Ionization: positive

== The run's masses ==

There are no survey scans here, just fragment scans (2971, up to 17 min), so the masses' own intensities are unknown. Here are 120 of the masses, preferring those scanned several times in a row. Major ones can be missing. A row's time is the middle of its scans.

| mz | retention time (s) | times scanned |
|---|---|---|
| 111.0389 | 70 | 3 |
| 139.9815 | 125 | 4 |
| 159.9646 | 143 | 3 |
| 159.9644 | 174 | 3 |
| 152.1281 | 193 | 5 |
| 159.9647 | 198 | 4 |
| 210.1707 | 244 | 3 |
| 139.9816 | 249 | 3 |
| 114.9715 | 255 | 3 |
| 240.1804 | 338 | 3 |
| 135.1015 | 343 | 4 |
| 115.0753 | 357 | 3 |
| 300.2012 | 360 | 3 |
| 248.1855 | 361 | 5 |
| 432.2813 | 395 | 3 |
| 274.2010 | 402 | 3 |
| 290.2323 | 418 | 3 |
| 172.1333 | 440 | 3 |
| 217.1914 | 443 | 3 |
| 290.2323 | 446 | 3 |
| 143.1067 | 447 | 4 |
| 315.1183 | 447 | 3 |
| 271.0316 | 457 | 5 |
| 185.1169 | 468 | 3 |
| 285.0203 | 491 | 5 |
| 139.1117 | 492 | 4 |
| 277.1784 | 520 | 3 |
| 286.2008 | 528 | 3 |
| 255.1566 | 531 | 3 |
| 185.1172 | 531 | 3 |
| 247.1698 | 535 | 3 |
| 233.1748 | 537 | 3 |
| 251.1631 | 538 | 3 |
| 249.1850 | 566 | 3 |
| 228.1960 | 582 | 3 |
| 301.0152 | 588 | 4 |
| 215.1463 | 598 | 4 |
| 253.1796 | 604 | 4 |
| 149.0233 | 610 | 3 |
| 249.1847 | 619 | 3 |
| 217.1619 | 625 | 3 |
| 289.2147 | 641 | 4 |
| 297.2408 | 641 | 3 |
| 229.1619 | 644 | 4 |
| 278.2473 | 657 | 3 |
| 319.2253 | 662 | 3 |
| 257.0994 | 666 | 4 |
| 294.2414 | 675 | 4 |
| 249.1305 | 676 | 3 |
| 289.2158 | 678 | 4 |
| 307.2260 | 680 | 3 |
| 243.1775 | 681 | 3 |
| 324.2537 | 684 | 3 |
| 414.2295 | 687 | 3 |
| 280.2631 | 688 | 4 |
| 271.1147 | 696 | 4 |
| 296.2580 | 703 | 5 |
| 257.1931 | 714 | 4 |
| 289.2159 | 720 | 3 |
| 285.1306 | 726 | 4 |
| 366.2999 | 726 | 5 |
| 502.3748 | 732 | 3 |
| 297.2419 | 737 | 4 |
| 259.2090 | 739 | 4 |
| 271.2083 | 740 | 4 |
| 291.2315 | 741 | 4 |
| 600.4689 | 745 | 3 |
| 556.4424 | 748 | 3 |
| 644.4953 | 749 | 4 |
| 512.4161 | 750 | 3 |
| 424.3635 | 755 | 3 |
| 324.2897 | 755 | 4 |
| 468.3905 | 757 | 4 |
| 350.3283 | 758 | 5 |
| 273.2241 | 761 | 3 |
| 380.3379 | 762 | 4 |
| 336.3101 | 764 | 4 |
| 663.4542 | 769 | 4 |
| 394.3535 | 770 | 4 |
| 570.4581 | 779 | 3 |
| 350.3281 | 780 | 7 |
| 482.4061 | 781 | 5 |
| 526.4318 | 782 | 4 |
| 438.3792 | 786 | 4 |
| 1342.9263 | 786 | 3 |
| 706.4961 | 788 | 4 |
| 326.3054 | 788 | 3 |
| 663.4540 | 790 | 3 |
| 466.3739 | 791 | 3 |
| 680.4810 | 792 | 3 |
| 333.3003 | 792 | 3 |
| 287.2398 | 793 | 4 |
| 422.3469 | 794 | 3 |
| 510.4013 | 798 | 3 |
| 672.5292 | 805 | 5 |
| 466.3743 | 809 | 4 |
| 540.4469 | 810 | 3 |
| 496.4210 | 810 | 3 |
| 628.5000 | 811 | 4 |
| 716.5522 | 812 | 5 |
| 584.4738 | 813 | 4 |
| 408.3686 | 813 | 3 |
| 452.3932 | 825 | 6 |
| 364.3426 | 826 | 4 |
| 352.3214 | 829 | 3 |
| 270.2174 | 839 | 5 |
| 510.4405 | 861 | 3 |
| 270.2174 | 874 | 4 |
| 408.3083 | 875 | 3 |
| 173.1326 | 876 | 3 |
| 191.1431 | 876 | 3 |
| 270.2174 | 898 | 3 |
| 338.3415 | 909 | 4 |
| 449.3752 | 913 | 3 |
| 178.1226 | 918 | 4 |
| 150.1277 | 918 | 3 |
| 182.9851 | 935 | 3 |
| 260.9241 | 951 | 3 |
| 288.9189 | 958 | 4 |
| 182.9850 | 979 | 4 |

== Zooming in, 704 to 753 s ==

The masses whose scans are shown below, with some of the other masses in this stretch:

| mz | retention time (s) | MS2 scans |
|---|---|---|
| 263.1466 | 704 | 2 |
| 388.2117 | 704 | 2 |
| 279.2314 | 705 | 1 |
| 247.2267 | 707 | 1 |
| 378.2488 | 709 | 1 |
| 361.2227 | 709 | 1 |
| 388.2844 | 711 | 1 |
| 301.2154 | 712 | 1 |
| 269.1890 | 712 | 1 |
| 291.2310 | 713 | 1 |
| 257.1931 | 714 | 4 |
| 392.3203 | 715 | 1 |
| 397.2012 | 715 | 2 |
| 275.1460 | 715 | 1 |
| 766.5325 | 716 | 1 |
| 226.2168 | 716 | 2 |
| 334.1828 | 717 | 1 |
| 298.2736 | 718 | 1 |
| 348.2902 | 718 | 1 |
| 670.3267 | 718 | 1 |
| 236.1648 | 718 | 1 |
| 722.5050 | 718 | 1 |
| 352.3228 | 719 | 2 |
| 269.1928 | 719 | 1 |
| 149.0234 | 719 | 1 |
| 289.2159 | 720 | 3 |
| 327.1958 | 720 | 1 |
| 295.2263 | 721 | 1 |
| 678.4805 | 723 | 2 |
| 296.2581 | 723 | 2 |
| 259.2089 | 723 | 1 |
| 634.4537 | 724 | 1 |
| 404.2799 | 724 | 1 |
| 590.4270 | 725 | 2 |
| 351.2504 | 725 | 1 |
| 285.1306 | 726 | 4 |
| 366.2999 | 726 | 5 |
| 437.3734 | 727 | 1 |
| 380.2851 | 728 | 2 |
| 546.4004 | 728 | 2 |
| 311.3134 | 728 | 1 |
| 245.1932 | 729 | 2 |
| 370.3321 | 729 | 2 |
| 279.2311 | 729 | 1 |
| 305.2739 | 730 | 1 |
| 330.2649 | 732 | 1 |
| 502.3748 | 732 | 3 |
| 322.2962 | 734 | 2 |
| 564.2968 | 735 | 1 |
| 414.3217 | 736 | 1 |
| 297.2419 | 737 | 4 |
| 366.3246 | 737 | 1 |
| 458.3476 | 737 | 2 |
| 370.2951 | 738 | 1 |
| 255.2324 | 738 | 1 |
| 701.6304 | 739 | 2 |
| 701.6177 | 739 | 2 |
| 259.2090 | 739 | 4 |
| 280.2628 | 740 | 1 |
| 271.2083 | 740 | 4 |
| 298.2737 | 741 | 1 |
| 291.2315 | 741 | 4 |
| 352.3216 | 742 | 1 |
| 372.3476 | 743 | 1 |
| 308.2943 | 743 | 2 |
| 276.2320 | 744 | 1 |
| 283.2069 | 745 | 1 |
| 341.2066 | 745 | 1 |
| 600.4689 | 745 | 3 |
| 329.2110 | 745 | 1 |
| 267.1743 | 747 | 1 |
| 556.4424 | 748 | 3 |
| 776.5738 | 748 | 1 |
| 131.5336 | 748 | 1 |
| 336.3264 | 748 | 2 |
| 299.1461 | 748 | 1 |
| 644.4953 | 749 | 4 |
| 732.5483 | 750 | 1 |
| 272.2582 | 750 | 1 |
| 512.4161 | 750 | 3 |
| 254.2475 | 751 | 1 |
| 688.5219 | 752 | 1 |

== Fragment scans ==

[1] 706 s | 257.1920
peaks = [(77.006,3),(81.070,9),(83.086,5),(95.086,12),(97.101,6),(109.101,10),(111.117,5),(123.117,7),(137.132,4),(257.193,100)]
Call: Likely formula C15H28OS ([M+H]+, ion C15H29OS+).
Peak assignments: 257.193: precursor; 137.132: C10H17+; 123.117: C9H15+; 111.117: C8H15+; 109.101: C8H13+; 97.101: C7H13+; 95.086: C7H11+; 83.086: C6H11+; 81.070: C6H9+; 77.006: C2H5OS+

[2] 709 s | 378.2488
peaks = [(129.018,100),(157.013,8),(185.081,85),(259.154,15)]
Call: Neutral formula C18H32O7 ([M+NH4]+); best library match Tributyl citrate, SMILES CCCCOC(=O)CC(O)(CC(=O)OCCCC)C(=O)OCCCC. Class: Carboxylic acids and derivatives.
Peak assignments: 259.154: C13H23O5+; 185.081: C9H13O4+; 157.013: C6H5O5+; 129.018: C5H5O4+

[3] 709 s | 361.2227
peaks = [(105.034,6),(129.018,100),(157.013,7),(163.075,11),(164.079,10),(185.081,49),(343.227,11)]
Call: Comes out with scan 2, and together they fit one molecule, C18H32O7, as [M+NH4]+ there and [M+H]+ here. Tributyl citrate, CCCCOC(=O)CC(O)(CC(=O)OCCCC)C(=O)OCCCC or a close isomer (C18H32O7, [M+H]+). Likely class: Carboxylic acids and derivatives.
Peak assignments: 185.081: C9H13O4+; 163.075: C10H11O2+; 157.013: C6H5O5+; 129.018: C5H5O4+; 105.034: C7H5O+
Ranked candidates for C18H32O7 [M+H]+: 39% Tributyl citrate, CCCCOC(=O)CC(O)(CC(=O)OCCCC)C(=O)OCCCC; 10% dibutyl 2-(1-butylperoxyethenyl)-2-hydroxybutanedioate, C=C(OOCCCC)C(O)(CC(=O)OCCCC)C(=O)OCCCC; 7% tris(2-methylpropyl) 2-hydroxypropane-1,2,3-tricarboxylate, CC(C)COC(=O)CC(O)(CC(=O)OCC(C)C)C(=O)OCC(C)C; 44% something else

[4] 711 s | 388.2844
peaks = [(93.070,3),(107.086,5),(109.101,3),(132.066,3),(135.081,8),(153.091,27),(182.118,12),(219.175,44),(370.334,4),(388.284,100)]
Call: Best ion formula, uncertain: C24H38NO3+.
Peak assignments: 388.284: precursor; 219.175: C15H23O+; 182.118: C10H16NO2+; 153.091: C9H13O2+; 135.081: C9H11O+; 132.066: C5H10NO3+; 109.101: C8H13+; 107.086: C8H11+; 93.070: C7H9+

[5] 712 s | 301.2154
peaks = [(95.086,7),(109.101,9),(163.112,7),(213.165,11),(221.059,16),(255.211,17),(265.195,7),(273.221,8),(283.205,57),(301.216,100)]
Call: The ion is C20H29O2+.
Peak assignments: 301.216: precursor; 283.205: C20H27O+ loss of H2O; 273.221: C19H29O+ loss of CO; 265.195: C20H25+ loss of 2 H2O; 255.211: C19H27+ loss of CH2O2; 213.165: C16H21+ loss of C4H8O2; 163.112: C11H15O+; 109.101: C8H13+; 95.086: C7H11+

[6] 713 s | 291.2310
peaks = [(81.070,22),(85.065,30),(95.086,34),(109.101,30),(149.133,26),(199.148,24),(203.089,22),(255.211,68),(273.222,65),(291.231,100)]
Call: Best ion formula, uncertain: C17H32NaO2+.

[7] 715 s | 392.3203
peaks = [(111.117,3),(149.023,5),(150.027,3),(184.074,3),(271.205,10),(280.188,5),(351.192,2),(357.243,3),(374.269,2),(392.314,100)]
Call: By mass alone: 111.117 C8H15+.

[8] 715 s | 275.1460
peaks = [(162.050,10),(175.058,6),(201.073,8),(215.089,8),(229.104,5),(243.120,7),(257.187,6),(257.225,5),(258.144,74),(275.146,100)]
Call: Tentative formulas, best first: C17H23OS+ 0.38.

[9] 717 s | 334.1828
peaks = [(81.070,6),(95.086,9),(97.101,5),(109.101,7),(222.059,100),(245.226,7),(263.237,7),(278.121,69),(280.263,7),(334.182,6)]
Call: Likely formula C19H27NO2S ([M+H]+, ion C19H28NO2S+).
Peak assignments: 334.182: precursor; 278.121: C15H20NO2S+ loss of C4H8; 222.059: C11H12NO2S+; 109.101: C8H13+; 97.101: C7H13+; 95.086: C7H11+; 81.070: C6H9+
Ranked candidates for C19H27NO2S [M+H]+: 21% CN1CSC(=Cc2cc(C(C)(C)C)c(O)c(C(C)(C)C)c2)C1=O; 79% something else

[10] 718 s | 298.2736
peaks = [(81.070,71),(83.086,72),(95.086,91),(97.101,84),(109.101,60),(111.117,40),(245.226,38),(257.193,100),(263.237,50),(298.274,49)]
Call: The ion is C18H36NO2+. Likely class: Fatty Acyls.
Peak assignments: 298.274: precursor; 263.237: C18H31O+ loss of H2O + NH3; 245.226: C18H29+ loss of 2 H2O + NH3; 111.117: C8H15+; 109.101: C8H13+; 97.101: C7H13+; 95.086: C7H11+; 83.086: C6H11+; 81.070: C6H9+

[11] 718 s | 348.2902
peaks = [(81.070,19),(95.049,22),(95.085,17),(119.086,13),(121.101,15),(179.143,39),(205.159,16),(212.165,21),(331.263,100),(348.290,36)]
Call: The ion is C22H38NO2+.
Peak assignments: 348.290: precursor; 331.263: C22H35O2+ loss of NH3; 212.165: C12H22NO2+; 205.159: C14H21O+; 179.143: C12H19O+; 121.101: C9H13+; 119.086: C9H11+; 95.085: C7H11+; 95.049: C6H7O+; 81.070: C6H9+

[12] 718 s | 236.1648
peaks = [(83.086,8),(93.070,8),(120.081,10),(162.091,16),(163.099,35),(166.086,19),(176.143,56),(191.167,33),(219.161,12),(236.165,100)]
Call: Likely formula C14H21NO2 ([M+H]+, ion C14H22NO2+).
Peak assignments: 236.165: precursor; 219.161: C14H21NO+•; 191.167: C13H21N+•; 176.143: C12H18N+ loss of C2H4O2; 166.086: C9H12NO2+ loss of C5H10; 163.099: C10H13NO+•; 162.091: C10H12NO+ loss of C4H10O; 120.081: C8H10N+; 93.070: C7H9+; 83.086: C6H11+

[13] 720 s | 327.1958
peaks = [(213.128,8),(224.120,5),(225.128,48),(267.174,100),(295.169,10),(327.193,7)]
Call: Likely formula C21H26O3 ([M+H]+, ion C21H27O3+). Likely class: Prenol lipids.
Peak assignments: 327.193: precursor; 295.169: C20H23O2+ loss of CH4O; 267.174: C19H23O+ loss of C2H4O2; 225.128: C16H17O+; 213.128: C15H17O+
Ranked candidates: 44% COC(=O)C1(C)CCCC2(C)C1=CC(=O)c1cc(C(C)C)ccc12 as [M+H]+; 16% COC(=O)C1(C)CCCC2(C)c3ccc(C(C)C)cc3C(=O)C(O)C12 as [M+H-H2O]+; 40% something else

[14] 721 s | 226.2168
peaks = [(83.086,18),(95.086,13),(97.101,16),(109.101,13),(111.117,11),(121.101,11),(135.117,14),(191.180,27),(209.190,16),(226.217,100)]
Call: Best ion formula, uncertain: C14H28NO+.
Peak assignments: 226.217: precursor; 209.190: C14H25O+ loss of NH3; 191.180: C14H23+ loss of H2O + NH3; 121.101: C9H13+; 111.117: C8H15+; 109.101: C8H13+; 97.101: C7H13+; 95.086: C7H11+; 83.086: C6H11+

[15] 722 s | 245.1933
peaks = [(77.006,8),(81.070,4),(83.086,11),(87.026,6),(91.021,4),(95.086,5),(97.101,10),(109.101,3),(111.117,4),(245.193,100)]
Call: Likely formula C14H28OS ([M+H]+, ion C14H29OS+).
Peak assignments: 245.193: precursor; 111.117: C8H15+; 109.101: C8H13+; 97.101: C7H13+; 95.086: C7H11+; 91.021: C3H7OS+; 87.026: C4H7S+; 83.086: C6H11+; 81.070: C6H9+; 77.006: C2H5OS+

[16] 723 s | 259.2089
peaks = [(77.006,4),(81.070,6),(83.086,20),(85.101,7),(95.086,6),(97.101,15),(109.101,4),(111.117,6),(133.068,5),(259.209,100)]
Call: Likely formula C15H30OS ([M+H]+, ion C15H31OS+).
Peak assignments: 259.209: precursor; 133.068: C6H13OS+; 111.117: C8H15+; 109.101: C8H13+; 97.101: C7H13+; 95.086: C7H11+; 85.101: C6H13+; 83.086: C6H11+; 81.070: C6H9+; 77.006: C2H5OS+

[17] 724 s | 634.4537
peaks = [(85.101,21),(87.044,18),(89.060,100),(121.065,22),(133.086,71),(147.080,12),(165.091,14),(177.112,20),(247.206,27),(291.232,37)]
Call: [M+NH4]+, C33H60O10, CCCCCCCCCc1ccc(OCCOCCOCCOCCOCCOCCOCCOCCOCCO)cc1, Nonoxynol-9 [level 2]. Belongs to Benzenoids / Phenol ethers.
Peak assignments: 291.232: C19H31O2+ from *CCOCCOc1ccc(CCCCCCCCC)cc1; 247.206: C17H27O+ from *CCOc1ccc(CCCCCCCCC)cc1; 177.112: C8H17O4+ from *CCOCCOCCOCCO; 165.091: C10H13O2+; 147.080: C10H11O+; 133.086: C6H13O3+ from *CCOCCOCCO; 121.065: C8H9O+; 89.060: C4H9O2+ from *CCOCCO; 87.044: C4H7O2+; 85.101: C6H13+ from *CCCCCC

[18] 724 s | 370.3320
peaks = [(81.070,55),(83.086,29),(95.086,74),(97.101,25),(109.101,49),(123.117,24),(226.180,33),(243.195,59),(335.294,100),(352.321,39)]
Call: Likely formula C22H43NO3 ([M+H]+, ion C22H44NO3+).
Peak assignments: 352.321: C22H42NO2+ loss of H2O; 335.294: C22H39O2+ loss of H2O + NH3; 243.195: C14H27O3+; 226.180: C13H24NO2+; 123.117: C9H15+; 109.101: C8H13+; 97.101: C7H13+; 95.086: C7H11+; 83.086: C6H11+; 81.070: C6H9+

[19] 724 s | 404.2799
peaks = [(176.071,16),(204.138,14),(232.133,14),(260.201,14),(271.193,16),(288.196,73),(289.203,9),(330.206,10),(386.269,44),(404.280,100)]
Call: Likely formula C24H37NO4 ([M+H]+, ion C24H38NO4+).
Peak assignments: 404.280: precursor; 386.269: C24H36NO3+ loss of H2O; 330.206: C20H28NO3+ loss of C4H10O; 289.203: C18H27NO2+•; 288.196: C18H26NO2+; 271.193: C18H25NO+•; 260.201: C17H26NO+; 232.133: C14H18NO2+; 204.138: C13H18NO+; 176.071: C10H10NO2+

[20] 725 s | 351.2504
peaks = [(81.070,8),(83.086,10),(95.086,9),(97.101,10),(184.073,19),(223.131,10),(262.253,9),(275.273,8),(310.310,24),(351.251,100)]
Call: By mass alone: 97.101 C7H13+, 95.086 C7H11+, 83.086 C6H11+, 81.070 C6H9+.

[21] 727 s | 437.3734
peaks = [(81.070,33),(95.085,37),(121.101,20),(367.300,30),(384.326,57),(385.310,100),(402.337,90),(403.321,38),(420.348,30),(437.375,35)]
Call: Losses from the precursor: NH3 to 420.348, H2O + NH3 to 402.337. Tentative formulas, best first: C26H49N2O3+ 0.95. The first would be C26H48N2O3 as [M+H]+. If C26H49N2O3+: assigned ions: 420.348 C26H46NO3+, 402.337 C26H44NO2+, 384.326 C26H42NO+, 121.101 C9H13+, 95.085 C7H11+, 81.070 C6H9+. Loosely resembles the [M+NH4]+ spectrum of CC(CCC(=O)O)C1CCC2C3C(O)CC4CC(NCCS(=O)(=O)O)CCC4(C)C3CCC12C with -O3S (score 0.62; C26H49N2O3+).

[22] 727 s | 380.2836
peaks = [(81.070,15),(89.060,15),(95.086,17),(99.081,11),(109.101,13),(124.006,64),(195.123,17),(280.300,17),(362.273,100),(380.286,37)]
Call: Likely formula C19H41NO4S ([M+H]+, ion C19H42NO4S+).
Peak assignments: 380.286: precursor; 362.273: C19H40NO3S+ loss of H2O; 280.300: C19H38N+; 124.006: C2H6NO3S+; 109.101: C8H13+; 99.081: C6H11O+; 95.086: C7H11+; 81.070: C6H9+
Ranked candidates for C19H41NO4S [M+H]+: 9% CCCCCCCCCCCCCCCCC(O)C(N)CS(=O)(=O)O (in silico); 3% CCCCCCCCCCCCCCCC(O)CC(N)CS(=O)(=O)O (in silico); 88% something else

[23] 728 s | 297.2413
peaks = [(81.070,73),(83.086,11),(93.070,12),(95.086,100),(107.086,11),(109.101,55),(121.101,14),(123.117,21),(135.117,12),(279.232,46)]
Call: The ion is C18H33O3+.
Peak assignments: 279.232: C18H31O2+ loss of H2O; 135.117: C10H15+; 123.117: C9H15+; 121.101: C9H13+; 109.101: C8H13+; 107.086: C8H11+; 95.086: C7H11+; 93.070: C7H9+; 83.086: C6H11+; 81.070: C6H9+

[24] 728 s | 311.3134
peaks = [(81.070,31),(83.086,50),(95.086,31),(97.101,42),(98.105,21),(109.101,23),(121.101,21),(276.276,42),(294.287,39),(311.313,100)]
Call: Losses from the precursor: NH3 to 294.287, H2O + NH3 to 276.276. By mass alone: 109.101 C8H13+, 97.101 C7H13+, 95.086 C7H11+, 83.086 C6H11+, 81.070 C6H9+.

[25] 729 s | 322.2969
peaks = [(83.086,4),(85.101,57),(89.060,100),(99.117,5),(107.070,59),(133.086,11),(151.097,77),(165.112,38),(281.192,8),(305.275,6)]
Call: [M+NH4]+ of C17H36O4; a weak lead is 2-[2-(2-undecoxyethoxy)ethoxy]ethanol, CCCCCCCCCCCOCCOCCOCCO or something close to it. Likely class: Organooxygen compounds.
Peak assignments: 165.112: C7H17O4+; 151.097: C6H15O4+; 107.070: C4H11O3+; 99.117: C7H15+; 85.101: C6H13+; 83.086: C6H11+
Ranked candidates for C17H36O4 [M+NH4]+: 22% 2-[2-(2-undecoxyethoxy)ethoxy]ethanol, CCCCCCCCCCCOCCOCCOCCO; 4% 2-[2-[2-(4-methyldecoxy)ethoxy]ethoxy]ethanol, CCCCCCC(C)CCCOCCOCCOCCO; 74% something else

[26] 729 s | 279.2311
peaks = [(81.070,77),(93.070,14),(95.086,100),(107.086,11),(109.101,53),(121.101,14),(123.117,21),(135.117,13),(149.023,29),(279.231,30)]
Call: The ion is C18H31O2+. Likely class: Fatty Acyls.
Peak assignments: 279.231: precursor; 135.117: C10H15+; 123.117: C9H15+; 121.101: C9H13+; 109.101: C8H13+; 107.086: C8H11+; 95.086: C7H11+; 93.070: C7H9+; 81.070: C6H9+

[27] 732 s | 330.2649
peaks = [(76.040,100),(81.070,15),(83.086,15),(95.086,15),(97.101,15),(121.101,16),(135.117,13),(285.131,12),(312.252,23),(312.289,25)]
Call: Formula C18H35NO4, ion [M+H]+. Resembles 3-hydroxyhexadecanoyl glycine (CCCCCCCCCCCCCC(O)CC(=O)NCC(=O)O) but not peak for peak; possibly an isomer. The spectrum does not place double bonds or branches. Compound class: Organic acids and derivatives / Carboxylic acids and derivatives.
Peak assignments: 312.252: C18H34NO3+ loss of H2O; 135.117: C10H15+; 121.101: C9H13+; 97.101: C7H13+; 95.086: C7H11+; 83.086: C6H11+; 81.070: C6H9+; 76.040: C2H6NO2+

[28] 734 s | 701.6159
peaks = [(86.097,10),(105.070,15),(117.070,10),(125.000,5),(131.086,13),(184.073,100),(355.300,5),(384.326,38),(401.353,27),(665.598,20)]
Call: By mass alone: 131.086 C10H11+, 117.070 C9H9+, 105.070 C8H9+, 86.097 C5H12N+.

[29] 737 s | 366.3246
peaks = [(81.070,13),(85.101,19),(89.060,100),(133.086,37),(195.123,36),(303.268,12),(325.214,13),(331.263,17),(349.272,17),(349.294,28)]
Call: By mass alone: 89.060 C4H9O2+, 85.101 C6H13+, 81.070 C6H9+. Often a marker: 89.060 (polyethylene glycol unit); isomers are possible.

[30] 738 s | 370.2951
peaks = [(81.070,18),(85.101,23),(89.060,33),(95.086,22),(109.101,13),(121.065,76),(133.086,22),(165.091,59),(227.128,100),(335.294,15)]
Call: Likely formula C21H36O4 ([M+NH4]+, ion C21H40NO4+). Likely class: Phenol ethers.
Peak assignments: 227.128: C12H19O4+; 165.091: C10H13O2+; 121.065: C8H9O+; 109.101: C8H13+; 95.086: C7H11+; 85.101: C6H13+; 81.070: C6H9+
Ranked candidates for C21H36O4 [M+NH4]+: 29% CCCCCCC(C)(C)c1ccc(OCCOCCOCCO)cc1; 71% something else

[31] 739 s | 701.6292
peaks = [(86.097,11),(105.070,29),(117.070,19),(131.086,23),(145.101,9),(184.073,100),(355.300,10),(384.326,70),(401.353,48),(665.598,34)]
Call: By mass alone: 145.101 C11H13+, 131.086 C10H11+, 117.070 C9H9+, 105.070 C8H9+, 86.097 C5H12N+. Tentative formulas, best first: C41H86N2O4P+ 0.08.

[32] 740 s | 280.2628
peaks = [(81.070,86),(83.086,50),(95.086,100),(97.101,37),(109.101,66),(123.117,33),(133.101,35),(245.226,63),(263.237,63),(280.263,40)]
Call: The ion is C18H34NO+. Likely class: Fatty Acyls.
Peak assignments: 280.263: precursor; 263.237: C18H31O+ loss of NH3; 245.226: C18H29+ loss of H2O + NH3; 133.101: C10H13+; 123.117: C9H15+; 109.101: C8H13+; 97.101: C7H13+; 95.086: C7H11+; 83.086: C6H11+; 81.070: C6H9+

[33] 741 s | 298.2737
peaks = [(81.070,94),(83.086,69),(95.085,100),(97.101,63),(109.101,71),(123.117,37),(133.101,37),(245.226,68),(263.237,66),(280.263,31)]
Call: The ion is C18H36NO2+. Likely class: Fatty Acyls.
Peak assignments: 280.263: C18H34NO+ loss of H2O; 263.237: C18H31O+ loss of H2O + NH3; 245.226: C18H29+ loss of 2 H2O + NH3; 133.101: C10H13+; 123.117: C9H15+; 109.101: C8H13+; 97.101: C7H13+; 95.085: C7H11+; 83.086: C6H11+; 81.070: C6H9+

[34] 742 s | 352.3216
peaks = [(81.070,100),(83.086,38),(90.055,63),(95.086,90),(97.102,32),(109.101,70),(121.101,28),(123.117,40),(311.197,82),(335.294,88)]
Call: The ion is C22H42NO2+.
Peak assignments: 335.294: C22H39O2+ loss of NH3; 123.117: C9H15+; 121.101: C9H13+; 109.101: C8H13+; 97.102: C7H13+; 95.086: C7H11+; 83.086: C6H11+; 81.070: C6H9+

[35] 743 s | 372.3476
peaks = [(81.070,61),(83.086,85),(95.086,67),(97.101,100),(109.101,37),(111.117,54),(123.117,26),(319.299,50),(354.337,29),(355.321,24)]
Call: The ion is C22H46NO3+.
Peak assignments: 355.321: C22H43O3+ loss of NH3; 354.337: C22H44NO2+ loss of H2O; 319.299: C22H39O+ loss of 2 H2O + NH3; 123.117: C9H15+; 111.117: C8H15+; 109.101: C8H13+; 97.101: C7H13+; 95.086: C7H11+; 83.086: C6H11+; 81.070: C6H9+

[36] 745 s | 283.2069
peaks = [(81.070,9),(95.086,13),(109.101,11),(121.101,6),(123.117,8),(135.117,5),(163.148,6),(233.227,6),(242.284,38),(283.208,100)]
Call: By mass alone: 163.148 C12H19+, 135.117 C10H15+, 123.117 C9H15+, 121.101 C9H13+, 109.101 C8H13+, 95.086 C7H11+, 81.070 C6H9+.

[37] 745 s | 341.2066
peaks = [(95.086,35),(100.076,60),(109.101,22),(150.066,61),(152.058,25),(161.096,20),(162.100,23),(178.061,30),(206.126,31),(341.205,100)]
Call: By mass alone: 109.101 C8H13+, 95.086 C7H11+.

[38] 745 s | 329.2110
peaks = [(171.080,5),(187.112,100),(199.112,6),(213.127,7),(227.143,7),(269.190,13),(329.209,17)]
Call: The ion is C21H29O3+. Likely class: Prenol lipids.
Peak assignments: 329.209: precursor; 269.190: C19H25O+ loss of C2H4O2; 227.143: C16H19O+; 213.127: C15H17O+; 199.112: C14H15O+; 187.112: C13H15O+; 171.080: C12H11O+

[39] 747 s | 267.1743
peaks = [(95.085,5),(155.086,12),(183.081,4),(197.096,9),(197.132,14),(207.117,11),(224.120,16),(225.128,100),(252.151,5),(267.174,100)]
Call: The ion is C19H23O+.
Peak assignments: 267.174: precursor; 225.128: C16H17O+ loss of C3H6; 224.120: C16H16O+•; 207.117: C16H15+ loss of C3H8O; 197.132: C15H17+ loss of C4H6O; 197.096: C14H13O+ loss of C5H10; 183.081: C13H11O+ loss of C6H12; 155.086: C12H11+; 95.085: C7H11+

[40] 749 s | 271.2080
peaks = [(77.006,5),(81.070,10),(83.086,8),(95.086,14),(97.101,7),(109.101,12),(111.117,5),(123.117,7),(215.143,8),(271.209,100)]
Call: Likely formula C16H30OS ([M+H]+, ion C16H31OS+).
Peak assignments: 271.209: precursor; 123.117: C9H15+; 111.117: C8H15+; 109.101: C8H13+; 97.101: C7H13+; 95.086: C7H11+; 83.086: C6H11+; 81.070: C6H9+; 77.006: C2H5OS+

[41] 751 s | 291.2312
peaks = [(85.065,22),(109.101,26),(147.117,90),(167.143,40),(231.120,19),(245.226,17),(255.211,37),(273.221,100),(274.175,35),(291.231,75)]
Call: The ion is C19H31O2+.
Peak assignments: 291.231: precursor; 273.221: C19H29O+ loss of H2O; 255.211: C19H27+ loss of 2 H2O; 245.226: C18H29+ loss of CH2O2; 167.143: C11H19O+; 147.117: C11H15+; 109.101: C8H13+; 85.065: C5H9O+

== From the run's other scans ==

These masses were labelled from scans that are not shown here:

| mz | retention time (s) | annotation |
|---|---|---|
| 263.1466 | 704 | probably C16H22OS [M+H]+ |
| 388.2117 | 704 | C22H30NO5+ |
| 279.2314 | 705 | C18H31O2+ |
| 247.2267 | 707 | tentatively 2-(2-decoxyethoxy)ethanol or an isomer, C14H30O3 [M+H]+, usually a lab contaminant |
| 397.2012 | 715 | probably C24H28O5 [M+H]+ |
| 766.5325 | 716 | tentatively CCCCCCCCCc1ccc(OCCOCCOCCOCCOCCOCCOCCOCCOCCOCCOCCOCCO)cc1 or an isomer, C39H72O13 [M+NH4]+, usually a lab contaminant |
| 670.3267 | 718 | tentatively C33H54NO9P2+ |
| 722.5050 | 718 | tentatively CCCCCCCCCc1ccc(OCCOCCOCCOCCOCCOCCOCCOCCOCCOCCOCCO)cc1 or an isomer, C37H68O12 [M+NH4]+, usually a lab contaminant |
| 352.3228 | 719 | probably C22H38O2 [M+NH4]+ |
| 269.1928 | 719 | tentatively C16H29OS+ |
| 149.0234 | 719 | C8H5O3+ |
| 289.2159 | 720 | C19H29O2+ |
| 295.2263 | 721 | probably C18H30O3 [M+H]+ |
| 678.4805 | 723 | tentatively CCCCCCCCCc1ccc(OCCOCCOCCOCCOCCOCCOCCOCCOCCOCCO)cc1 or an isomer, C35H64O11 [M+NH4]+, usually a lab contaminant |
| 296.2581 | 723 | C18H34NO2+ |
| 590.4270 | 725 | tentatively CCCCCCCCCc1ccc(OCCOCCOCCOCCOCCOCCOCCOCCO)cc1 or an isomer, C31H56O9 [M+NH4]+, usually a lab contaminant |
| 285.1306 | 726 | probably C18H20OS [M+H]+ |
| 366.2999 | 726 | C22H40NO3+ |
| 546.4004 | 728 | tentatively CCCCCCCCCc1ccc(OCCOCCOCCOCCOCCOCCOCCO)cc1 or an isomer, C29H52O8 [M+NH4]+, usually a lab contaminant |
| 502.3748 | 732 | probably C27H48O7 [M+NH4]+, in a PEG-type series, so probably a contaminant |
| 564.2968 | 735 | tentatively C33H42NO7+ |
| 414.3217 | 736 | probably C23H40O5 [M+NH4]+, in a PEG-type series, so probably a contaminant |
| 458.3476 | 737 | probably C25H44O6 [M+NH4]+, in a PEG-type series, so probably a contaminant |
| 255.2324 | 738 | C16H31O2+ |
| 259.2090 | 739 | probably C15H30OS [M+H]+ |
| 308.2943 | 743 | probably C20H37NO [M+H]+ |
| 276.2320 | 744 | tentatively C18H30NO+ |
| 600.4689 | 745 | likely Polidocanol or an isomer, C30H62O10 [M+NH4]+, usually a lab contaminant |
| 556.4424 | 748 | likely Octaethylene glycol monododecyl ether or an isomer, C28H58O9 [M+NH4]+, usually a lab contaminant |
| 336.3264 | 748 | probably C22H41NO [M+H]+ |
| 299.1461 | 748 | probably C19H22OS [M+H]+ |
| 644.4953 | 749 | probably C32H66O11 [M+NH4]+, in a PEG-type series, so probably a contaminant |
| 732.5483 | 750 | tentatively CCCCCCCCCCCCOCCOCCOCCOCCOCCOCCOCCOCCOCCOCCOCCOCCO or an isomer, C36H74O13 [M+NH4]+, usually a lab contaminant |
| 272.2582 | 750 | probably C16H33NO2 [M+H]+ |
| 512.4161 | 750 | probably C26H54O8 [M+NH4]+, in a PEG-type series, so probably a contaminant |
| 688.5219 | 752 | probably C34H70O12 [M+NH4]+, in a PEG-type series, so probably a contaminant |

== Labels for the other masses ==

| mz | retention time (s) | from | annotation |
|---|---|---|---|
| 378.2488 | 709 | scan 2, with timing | probably [M+NH4]+ of the molecule that gives 361.2227 (Tributyl citrate or an isomer), usually a lab contaminant |
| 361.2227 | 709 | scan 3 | Tributyl citrate or an isomer, C18H32O7 [M+H]+, usually a lab contaminant |
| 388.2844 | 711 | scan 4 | tentatively C24H38NO3+ |
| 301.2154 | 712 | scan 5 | C20H29O2+ |
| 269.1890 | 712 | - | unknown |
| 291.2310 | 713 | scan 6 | tentatively C17H32NaO2+ |
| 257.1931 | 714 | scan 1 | probably C15H28OS [M+H]+ |
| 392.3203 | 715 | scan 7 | unknown |
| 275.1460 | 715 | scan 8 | unknown |
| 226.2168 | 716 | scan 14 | tentatively C14H28NO+ |
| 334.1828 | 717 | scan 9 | probably C19H27NO2S [M+H]+ |
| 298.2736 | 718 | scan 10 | C18H36NO2+ |
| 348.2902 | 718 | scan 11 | C22H38NO2+ |
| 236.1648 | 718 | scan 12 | probably C14H21NO2 [M+H]+ |
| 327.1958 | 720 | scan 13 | probably C21H26O3 [M+H]+ |
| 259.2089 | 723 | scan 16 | probably C15H30OS [M+H]+ |
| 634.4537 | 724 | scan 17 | putatively Nonoxynol-9, C33H60O10 [M+NH4]+, usually a lab contaminant |
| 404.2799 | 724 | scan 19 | probably C24H37NO4 [M+H]+ |
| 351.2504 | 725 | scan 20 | unknown |
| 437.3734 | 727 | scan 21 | unknown |
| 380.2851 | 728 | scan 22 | probably C19H41NO4S [M+H]+ |
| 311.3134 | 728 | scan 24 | unknown |
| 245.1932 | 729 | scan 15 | probably C14H28OS [M+H]+ |
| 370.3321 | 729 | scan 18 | probably C22H43NO3 [M+H]+ |
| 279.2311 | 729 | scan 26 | C18H31O2+ |
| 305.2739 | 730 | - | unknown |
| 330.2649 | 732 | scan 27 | tentatively 3-hydroxyhexadecanoyl glycine or an isomer, C18H35NO4 [M+H]+ |
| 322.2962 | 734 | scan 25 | tentatively 2-[2-(2-undecoxyethoxy)ethoxy]ethanol or an isomer, C17H36O4 [M+NH4]+, usually a lab contaminant |
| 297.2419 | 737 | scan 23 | C18H33O3+ |
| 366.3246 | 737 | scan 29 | unknown |
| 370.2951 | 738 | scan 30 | probably C21H36O4 [M+NH4]+, in a PEG-type series, so probably a contaminant |
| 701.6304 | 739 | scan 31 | unknown |
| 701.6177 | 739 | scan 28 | unknown |
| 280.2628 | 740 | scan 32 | C18H34NO+ |
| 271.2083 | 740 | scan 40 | probably C16H30OS [M+H]+ |
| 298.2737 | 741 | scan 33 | C18H36NO2+ |
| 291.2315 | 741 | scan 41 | C19H31O2+ |
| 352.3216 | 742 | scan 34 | C22H42NO2+ |
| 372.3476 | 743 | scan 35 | C22H46NO3+ |
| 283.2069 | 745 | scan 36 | unknown |
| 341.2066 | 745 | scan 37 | unknown |
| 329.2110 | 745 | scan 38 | C21H29O3+ |
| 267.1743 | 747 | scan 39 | C19H23O+ |
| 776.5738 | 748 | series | likely an ethoxylated polymer, one of a series 44.026 Da apart in neutral mass |
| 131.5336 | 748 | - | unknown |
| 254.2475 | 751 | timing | probably [M+H-H2O]+ of the molecule that gives 272.2582 (C16H33NO2) |

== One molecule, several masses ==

- At 709 s, 2 masses probably come from one molecule, Tributyl citrate or an isomer (C18H32O7), usually a lab contaminant: 361.2227 [M+H]+ and 378.2488 [M+NH4]+.
- At 750 s, 2 masses probably come from one molecule, C16H33NO2: 272.2582 [M+H]+ and 254.2475 [M+H-H2O]+.